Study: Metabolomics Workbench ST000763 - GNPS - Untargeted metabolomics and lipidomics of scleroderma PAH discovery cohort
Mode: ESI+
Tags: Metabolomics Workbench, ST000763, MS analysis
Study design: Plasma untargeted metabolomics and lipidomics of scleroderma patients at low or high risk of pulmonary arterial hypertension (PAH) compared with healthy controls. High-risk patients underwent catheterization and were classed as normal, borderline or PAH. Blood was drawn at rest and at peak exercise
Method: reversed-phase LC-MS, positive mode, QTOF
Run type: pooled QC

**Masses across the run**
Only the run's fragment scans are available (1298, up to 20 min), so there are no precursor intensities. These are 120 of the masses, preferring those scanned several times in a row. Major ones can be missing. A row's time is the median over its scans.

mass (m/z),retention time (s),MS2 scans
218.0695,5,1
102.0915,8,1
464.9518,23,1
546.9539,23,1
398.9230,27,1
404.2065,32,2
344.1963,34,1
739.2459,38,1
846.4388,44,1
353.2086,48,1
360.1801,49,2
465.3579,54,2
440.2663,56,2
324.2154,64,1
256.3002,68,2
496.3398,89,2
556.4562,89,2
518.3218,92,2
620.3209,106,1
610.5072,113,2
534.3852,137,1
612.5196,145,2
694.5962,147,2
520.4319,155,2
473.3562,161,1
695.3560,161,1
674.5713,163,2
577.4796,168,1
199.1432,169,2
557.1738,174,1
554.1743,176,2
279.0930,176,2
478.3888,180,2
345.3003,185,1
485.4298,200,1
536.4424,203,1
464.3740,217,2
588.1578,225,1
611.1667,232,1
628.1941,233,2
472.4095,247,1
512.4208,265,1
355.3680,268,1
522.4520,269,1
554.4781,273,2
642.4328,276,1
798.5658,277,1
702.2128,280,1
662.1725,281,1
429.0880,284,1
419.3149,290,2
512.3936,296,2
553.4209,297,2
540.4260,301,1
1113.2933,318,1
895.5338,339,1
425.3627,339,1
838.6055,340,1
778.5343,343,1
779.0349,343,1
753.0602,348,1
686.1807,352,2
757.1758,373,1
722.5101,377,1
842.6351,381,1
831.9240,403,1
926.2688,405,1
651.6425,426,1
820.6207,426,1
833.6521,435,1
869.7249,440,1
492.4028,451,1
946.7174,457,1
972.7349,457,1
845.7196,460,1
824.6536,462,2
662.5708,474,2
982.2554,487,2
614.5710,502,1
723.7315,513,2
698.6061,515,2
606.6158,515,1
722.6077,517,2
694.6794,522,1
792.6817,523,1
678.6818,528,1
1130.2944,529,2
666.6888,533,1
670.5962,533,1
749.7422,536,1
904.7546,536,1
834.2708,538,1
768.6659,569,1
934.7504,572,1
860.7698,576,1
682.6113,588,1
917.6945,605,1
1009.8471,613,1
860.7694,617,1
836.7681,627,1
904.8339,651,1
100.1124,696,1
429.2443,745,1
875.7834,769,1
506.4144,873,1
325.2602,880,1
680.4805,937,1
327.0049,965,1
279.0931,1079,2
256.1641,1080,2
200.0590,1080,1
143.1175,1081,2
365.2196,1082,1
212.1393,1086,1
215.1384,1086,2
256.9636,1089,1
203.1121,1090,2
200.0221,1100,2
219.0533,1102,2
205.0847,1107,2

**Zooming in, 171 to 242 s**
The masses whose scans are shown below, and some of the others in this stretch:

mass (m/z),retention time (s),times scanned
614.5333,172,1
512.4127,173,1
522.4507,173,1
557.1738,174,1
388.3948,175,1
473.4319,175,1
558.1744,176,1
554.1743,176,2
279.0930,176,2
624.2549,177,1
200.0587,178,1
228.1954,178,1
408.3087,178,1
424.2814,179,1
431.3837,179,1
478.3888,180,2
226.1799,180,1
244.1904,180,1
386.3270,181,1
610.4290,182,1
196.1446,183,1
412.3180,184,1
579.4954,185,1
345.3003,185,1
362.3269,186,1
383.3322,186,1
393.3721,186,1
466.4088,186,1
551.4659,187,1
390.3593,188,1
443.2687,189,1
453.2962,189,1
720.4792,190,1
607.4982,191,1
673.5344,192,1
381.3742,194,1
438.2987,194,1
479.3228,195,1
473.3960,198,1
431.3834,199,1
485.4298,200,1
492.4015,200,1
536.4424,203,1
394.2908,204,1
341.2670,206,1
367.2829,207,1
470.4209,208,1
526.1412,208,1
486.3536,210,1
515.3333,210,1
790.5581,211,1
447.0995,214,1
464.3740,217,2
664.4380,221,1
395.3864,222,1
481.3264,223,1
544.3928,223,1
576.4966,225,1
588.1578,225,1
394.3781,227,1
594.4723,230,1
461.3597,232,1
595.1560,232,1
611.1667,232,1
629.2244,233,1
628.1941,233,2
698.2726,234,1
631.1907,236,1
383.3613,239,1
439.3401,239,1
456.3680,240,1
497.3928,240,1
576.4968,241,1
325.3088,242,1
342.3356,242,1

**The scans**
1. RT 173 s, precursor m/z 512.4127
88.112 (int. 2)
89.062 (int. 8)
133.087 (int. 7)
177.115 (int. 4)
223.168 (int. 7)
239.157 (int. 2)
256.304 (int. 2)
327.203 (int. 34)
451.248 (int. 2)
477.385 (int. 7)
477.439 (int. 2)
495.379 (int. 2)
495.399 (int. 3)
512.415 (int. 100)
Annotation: Tentative composition C26H58NO8+. A better scan would help confirm this.
Candidates for C26H54O8 [M+NH4]+, with the chance of each: Dodecylheptaglycol, CCCCCCCCCCCCOCCOCCOCCOCCOCCOCCOCCO (0.25); CCCCCCOCCOCCOCCOCCOCCOCCOCCOCCCCCC (0.03); other (0.72)
Assigned peaks: 512.415: C26H58NO8+ precursor; 327.203: C14H31O8+; 223.168: C14H23O2+; 177.115: C11H15NO+•

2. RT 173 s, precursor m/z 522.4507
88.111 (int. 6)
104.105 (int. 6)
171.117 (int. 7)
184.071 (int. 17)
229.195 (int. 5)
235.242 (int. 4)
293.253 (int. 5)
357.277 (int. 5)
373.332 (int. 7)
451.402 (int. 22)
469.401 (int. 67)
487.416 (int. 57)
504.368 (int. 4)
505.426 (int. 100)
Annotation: Losses from the precursor: NH3 to 505.426, H2O + NH3 to 487.416. Small ions: 171.117 C13H15+. No formula scored well. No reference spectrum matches.

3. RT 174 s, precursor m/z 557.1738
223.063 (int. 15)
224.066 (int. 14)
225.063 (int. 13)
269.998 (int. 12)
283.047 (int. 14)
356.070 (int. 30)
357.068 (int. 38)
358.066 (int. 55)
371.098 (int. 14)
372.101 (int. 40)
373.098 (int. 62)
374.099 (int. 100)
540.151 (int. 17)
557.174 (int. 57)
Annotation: Ranked ion formulas (unconfirmed): C31H29N2O6S+ 0.16; C23H33N4O8S2+ 0.13. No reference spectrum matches.

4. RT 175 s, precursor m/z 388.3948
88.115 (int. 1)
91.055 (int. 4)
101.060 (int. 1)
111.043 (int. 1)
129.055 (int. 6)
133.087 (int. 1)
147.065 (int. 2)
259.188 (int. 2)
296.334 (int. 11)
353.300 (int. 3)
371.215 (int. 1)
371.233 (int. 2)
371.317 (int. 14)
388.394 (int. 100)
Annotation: Ion formula C27H50N+; adduct and structure open.

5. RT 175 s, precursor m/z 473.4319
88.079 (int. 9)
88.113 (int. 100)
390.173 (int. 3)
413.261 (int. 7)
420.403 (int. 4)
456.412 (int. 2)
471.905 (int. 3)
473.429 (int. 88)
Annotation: Small ions: 88.113 C5H14N+. Ranked ion formulas (unconfirmed): C27H57N2O4+ 0.24. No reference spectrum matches.

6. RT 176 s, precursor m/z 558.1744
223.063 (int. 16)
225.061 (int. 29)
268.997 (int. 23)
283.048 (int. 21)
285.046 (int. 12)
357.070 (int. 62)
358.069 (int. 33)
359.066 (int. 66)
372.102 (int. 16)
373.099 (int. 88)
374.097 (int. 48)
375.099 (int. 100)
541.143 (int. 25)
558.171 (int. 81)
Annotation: Ranked ion formulas (unconfirmed): C23H32N3O11S+ 0.15. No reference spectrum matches.

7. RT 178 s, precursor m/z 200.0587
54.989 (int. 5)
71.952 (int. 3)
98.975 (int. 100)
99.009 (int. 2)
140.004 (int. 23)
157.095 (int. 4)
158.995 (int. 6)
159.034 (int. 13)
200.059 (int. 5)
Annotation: Probably not a sample metabolite as such: calcium adduct ion, CaC7H14NO3+.

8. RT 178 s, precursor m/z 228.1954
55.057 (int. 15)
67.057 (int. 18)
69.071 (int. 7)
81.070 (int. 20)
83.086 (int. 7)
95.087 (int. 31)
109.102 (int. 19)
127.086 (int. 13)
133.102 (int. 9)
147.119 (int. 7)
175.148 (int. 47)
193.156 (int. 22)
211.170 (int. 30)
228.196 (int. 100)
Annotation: Ion formula C13H26NO2+; adduct and structure open.

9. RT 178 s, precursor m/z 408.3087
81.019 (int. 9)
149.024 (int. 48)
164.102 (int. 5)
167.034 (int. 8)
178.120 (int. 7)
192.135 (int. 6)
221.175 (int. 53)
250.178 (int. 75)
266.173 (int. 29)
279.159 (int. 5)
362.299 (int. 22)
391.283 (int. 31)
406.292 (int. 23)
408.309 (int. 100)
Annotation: Tentative composition C24H42NO4+. A better scan would help confirm this.

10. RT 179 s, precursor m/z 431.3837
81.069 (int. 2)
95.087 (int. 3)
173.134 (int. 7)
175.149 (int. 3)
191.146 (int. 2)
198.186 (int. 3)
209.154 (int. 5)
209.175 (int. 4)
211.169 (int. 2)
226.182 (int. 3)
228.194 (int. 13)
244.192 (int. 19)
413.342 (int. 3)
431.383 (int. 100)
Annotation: No formula scored well. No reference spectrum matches.

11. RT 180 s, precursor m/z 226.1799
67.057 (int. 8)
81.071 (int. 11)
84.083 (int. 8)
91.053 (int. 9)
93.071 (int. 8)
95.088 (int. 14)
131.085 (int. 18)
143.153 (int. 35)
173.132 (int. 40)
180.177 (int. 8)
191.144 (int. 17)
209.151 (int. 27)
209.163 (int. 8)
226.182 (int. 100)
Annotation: Losses from the precursor: H2O + NH3 to 191.144. Small ions: 81.071 C6H9+. No formula scored well. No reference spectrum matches.

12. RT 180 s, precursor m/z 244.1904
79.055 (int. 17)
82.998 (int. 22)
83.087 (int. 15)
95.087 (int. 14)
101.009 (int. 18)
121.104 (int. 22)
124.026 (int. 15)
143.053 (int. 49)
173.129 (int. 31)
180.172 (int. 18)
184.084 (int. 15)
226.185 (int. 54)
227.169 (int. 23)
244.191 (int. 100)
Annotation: Ion formula C13H26NO3+; adduct and structure open. Much of the strong signal is not assigned to this ion.

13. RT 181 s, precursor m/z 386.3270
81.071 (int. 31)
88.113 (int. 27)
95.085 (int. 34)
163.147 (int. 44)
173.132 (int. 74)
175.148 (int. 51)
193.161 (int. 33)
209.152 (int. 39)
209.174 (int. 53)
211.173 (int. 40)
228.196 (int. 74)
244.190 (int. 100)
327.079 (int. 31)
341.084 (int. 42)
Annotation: Ranked ion formulas (unconfirmed): C22H44NO4+ 0.63. If C22H44NO4+: assigned product ions: 244.190 C13H26NO3+, 228.196 C13H26NO2+, 175.148 C13H19+, 173.132 C13H17+, 95.085 C7H11+, 88.113 C5H14N+, 81.071 C6H9+. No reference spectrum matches.

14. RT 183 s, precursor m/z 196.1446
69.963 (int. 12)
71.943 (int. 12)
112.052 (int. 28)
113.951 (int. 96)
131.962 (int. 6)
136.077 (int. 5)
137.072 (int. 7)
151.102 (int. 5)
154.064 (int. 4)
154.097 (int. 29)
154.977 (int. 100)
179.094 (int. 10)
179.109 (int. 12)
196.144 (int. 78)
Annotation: Tentative composition C10H18N3O+. Another ion of the same compound would help confirm this. Much of the strong signal is not assigned to this ion.

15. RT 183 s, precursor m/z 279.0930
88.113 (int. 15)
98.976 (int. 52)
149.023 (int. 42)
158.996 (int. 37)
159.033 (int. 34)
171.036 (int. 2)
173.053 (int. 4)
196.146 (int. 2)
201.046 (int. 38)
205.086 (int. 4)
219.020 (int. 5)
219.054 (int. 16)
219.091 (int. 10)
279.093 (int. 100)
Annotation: Ion formula C18H16OP+; adduct and structure open. Much of the strong signal is not assigned to this ion.

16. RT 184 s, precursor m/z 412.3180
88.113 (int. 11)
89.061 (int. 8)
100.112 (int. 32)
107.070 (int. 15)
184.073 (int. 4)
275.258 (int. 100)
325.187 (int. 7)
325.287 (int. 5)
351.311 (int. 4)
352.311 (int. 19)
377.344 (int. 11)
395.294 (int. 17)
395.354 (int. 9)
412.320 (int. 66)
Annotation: Losses from the precursor: NH3 to 395.294. Ranked ion formulas (unconfirmed): C22H42N3O4+ 0.61. The first would be C22H41N3O4 as [M+H]+. If C22H42N3O4+: assigned ions: 325.287 C19H37N2O2+, 275.258 C16H35O3+, 107.070 C4H11O3+, 100.112 C6H14N+, 88.113 C5H14N+. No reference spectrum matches.

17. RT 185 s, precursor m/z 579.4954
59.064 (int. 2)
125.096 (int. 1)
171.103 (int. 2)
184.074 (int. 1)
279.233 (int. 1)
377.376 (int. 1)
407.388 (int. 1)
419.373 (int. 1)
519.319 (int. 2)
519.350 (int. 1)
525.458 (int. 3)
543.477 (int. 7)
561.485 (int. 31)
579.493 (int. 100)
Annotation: Losses from the precursor: H2O to 561.485, 2 H2O to 543.477. Small ions: 171.103 C9H15O3+. Ranked ion formulas (unconfirmed): C34H68NaO5+ 0.17; C31H67N2O7+ 0.15. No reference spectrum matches.

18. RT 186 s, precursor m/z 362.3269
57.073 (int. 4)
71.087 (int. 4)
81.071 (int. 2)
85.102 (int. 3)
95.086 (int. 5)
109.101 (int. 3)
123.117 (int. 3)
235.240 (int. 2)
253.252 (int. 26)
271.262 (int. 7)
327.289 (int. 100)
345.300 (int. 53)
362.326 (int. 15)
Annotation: Probably MG 17:0, C20H40O4, as [M+NH4]+.
Assigned peaks: 362.326: C20H44NO4+ precursor; 345.300: C20H41O4+ (NH3 lost); 327.289: C20H39O3+ (H2O + NH3 lost); 271.262: C17H35O2+ (C3H9NO2 lost); 253.252: C17H33O+; 95.086: C7H11+

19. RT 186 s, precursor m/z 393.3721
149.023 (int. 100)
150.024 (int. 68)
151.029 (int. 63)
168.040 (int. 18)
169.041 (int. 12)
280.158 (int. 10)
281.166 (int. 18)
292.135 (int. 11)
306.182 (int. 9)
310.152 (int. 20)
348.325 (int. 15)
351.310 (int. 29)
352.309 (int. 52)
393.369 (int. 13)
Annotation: Small ions: 168.040 C6H6N3O3+. No formula scored well. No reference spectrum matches.

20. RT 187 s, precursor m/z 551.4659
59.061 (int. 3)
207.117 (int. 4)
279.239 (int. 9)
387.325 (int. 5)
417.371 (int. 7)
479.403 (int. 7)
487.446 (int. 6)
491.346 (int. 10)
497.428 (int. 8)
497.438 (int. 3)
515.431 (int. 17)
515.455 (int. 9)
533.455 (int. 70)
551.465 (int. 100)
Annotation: Losses from the precursor: H2O to 533.455. Ranked ion formulas (unconfirmed): C34H63O5+ 0.81. The first would be C34H62O5 as [M+H]+. If C34H63O5+: peaks explained: 533.455 C34H61O4+, 497.438 C34H57O2+, 417.371 C28H49O2+, 207.117 C16H15+. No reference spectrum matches.

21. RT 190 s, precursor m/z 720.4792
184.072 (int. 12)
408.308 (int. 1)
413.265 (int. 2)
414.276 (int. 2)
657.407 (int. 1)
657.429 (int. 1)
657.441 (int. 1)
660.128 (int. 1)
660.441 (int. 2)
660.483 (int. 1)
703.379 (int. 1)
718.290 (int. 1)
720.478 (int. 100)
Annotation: Tentative composition C37H71NO10P+.

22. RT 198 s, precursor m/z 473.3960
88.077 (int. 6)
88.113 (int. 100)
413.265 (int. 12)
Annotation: Tentative composition C29H54NaO3+. Another ion of the same compound would help confirm this. Much of the strong signal is not assigned to this ion.

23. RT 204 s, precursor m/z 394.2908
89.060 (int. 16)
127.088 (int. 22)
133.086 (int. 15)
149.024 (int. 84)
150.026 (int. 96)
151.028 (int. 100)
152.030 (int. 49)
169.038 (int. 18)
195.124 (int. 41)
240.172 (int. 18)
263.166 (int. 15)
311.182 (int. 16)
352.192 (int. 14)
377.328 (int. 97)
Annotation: Small ions: 89.060 C4H9O2+. Often a marker: 89.060 (polyethylene glycol unit); isomers are possible. No formula scored well. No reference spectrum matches.

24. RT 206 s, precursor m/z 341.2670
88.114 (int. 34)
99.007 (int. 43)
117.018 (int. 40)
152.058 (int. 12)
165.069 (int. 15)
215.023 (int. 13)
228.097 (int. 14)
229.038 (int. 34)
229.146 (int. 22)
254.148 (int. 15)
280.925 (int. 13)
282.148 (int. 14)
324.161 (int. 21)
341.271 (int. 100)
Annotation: Small ions: 99.007 C4H3O3+. No formula scored well. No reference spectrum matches.

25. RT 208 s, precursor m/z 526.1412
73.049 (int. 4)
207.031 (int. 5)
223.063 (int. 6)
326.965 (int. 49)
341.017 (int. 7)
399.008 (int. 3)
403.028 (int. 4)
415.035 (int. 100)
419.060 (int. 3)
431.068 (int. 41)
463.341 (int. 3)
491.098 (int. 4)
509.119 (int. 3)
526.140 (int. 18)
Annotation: Reads as siloxane background ion.

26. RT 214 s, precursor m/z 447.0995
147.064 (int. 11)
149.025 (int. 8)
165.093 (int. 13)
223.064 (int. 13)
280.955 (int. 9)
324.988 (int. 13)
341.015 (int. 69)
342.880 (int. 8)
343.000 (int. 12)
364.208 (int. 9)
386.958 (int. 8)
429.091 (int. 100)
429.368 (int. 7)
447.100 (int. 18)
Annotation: Reads as siloxane background ion.

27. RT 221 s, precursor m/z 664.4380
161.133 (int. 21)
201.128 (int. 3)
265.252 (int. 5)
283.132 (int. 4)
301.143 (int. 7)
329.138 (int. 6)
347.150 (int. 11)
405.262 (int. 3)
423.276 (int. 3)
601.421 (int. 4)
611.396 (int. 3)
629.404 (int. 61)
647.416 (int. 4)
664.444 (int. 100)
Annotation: Tentative composition C37H62NO9+.
Assigned peaks: 664.444: C37H62NO9+ precursor; 647.416: C37H59O9+ (NH3 lost); 629.404: C37H57O8+ (H2O + NH3 lost); 611.396: C37H55O7+ (2 H2O + NH3 lost); 423.276: C24H39O6+; 405.262: C24H37O5+; 347.150: C19H23O6+; 329.138: C19H21O5+; 301.143: C18H21O4+; 265.252: C18H33O+; 201.128: C14H17O+; 161.133: C12H17+

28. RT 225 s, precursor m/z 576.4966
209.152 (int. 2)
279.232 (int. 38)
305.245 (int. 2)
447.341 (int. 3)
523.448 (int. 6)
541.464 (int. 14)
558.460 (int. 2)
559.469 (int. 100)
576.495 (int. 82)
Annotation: Losses from the precursor: NH3 to 559.469. Ranked ion formulas (unconfirmed): C34H67NNaO4+ 0.09. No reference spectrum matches.

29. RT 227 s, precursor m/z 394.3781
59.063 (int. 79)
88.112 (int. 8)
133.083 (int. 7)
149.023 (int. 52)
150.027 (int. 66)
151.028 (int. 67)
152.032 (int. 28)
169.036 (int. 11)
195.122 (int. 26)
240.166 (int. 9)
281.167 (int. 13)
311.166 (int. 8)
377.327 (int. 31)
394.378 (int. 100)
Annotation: Small ions: 88.112 C5H14N+. No formula scored well. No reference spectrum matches.

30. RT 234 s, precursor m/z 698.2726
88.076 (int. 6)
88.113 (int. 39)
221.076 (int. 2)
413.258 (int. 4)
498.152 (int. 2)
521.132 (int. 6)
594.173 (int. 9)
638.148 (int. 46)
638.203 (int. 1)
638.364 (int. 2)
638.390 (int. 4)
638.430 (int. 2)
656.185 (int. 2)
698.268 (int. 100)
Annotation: Small ions: 88.113 C5H14N+, 88.076 C4H10NO+. No formula scored well. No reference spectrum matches.

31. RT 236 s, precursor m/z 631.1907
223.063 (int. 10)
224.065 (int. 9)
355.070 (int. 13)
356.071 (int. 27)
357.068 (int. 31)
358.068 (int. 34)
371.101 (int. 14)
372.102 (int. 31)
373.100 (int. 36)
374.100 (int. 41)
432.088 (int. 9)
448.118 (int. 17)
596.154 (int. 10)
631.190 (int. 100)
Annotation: Losses from the precursor: H2O + NH3 to 596.154. No formula scored well. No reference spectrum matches.

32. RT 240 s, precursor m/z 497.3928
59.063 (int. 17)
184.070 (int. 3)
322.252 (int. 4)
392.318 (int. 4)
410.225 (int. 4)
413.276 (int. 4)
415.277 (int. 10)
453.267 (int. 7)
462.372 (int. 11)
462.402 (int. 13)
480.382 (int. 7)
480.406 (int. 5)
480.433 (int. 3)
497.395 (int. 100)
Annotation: Tentative composition C28H53N2O5+. Another ion of the same compound would help confirm this.

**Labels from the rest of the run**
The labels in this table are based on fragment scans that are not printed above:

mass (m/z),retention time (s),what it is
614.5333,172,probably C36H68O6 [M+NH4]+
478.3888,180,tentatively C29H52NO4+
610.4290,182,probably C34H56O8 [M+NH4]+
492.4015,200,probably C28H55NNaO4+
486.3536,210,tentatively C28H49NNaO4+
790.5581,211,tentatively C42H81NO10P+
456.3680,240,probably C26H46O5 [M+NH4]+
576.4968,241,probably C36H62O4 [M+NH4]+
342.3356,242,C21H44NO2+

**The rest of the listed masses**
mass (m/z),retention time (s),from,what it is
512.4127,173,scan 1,tentatively C26H58NO8+
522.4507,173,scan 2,unknown
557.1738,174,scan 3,unknown
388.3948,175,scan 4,probably C27H50N+
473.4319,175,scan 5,unknown
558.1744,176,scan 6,unknown
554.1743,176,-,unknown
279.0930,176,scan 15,probably C18H16OP+ (the spectrum may be mixed)
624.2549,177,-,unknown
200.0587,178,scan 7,probably a calcium adduct ion
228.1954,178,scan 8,probably C13H26NO2+
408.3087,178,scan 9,tentatively C24H42NO4+
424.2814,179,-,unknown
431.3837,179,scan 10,unknown
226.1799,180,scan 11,unknown
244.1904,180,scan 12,probably C13H26NO3+ (the spectrum may be mixed)
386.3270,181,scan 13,unknown
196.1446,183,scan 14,tentatively C10H18N3O+ (the spectrum may be mixed)
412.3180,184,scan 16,unknown
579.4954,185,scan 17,unknown
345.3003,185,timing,probably [M+H]+ of the molecule that gives 362.3269 (likely MG 17:0)
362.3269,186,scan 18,"likely MG 17:0, C20H40O4 [M+NH4]+"
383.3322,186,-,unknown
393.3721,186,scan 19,unknown
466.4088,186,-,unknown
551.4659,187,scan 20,unknown
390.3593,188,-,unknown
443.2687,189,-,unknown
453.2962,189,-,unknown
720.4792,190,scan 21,tentatively C37H71NO10P+
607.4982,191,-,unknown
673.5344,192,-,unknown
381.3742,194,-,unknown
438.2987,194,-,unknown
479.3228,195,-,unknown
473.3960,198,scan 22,tentatively C29H54NaO3+ (the spectrum may be mixed)
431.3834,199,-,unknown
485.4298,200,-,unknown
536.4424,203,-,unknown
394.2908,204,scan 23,unknown
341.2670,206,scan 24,unknown
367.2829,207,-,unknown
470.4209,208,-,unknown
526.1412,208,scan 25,probably a siloxane background ion
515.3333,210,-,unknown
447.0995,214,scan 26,probably a siloxane background ion
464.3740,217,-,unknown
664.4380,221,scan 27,tentatively C37H62NO9+
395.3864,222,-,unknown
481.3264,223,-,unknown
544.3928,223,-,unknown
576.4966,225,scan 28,unknown
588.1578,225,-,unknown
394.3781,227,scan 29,unknown
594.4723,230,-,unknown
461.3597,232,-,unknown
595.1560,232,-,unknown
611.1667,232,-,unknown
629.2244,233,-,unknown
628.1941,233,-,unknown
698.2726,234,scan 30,unknown
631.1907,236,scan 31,unknown
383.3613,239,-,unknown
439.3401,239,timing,probably [M+H]+ of the molecule that gives 456.3680 (C26H46O5)
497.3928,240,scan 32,tentatively C28H53N2O5+
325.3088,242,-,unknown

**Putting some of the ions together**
- At 186 s, 2 masses probably come from one molecule, likely MG 17:0 (C20H40O4): 362.3269 [M+NH4]+ and 345.3003 [M+H]+.
- At 240 s, 2 masses probably come from one molecule, C26H46O5: 456.3680 [M+NH4]+ and 439.3401 [M+H]+.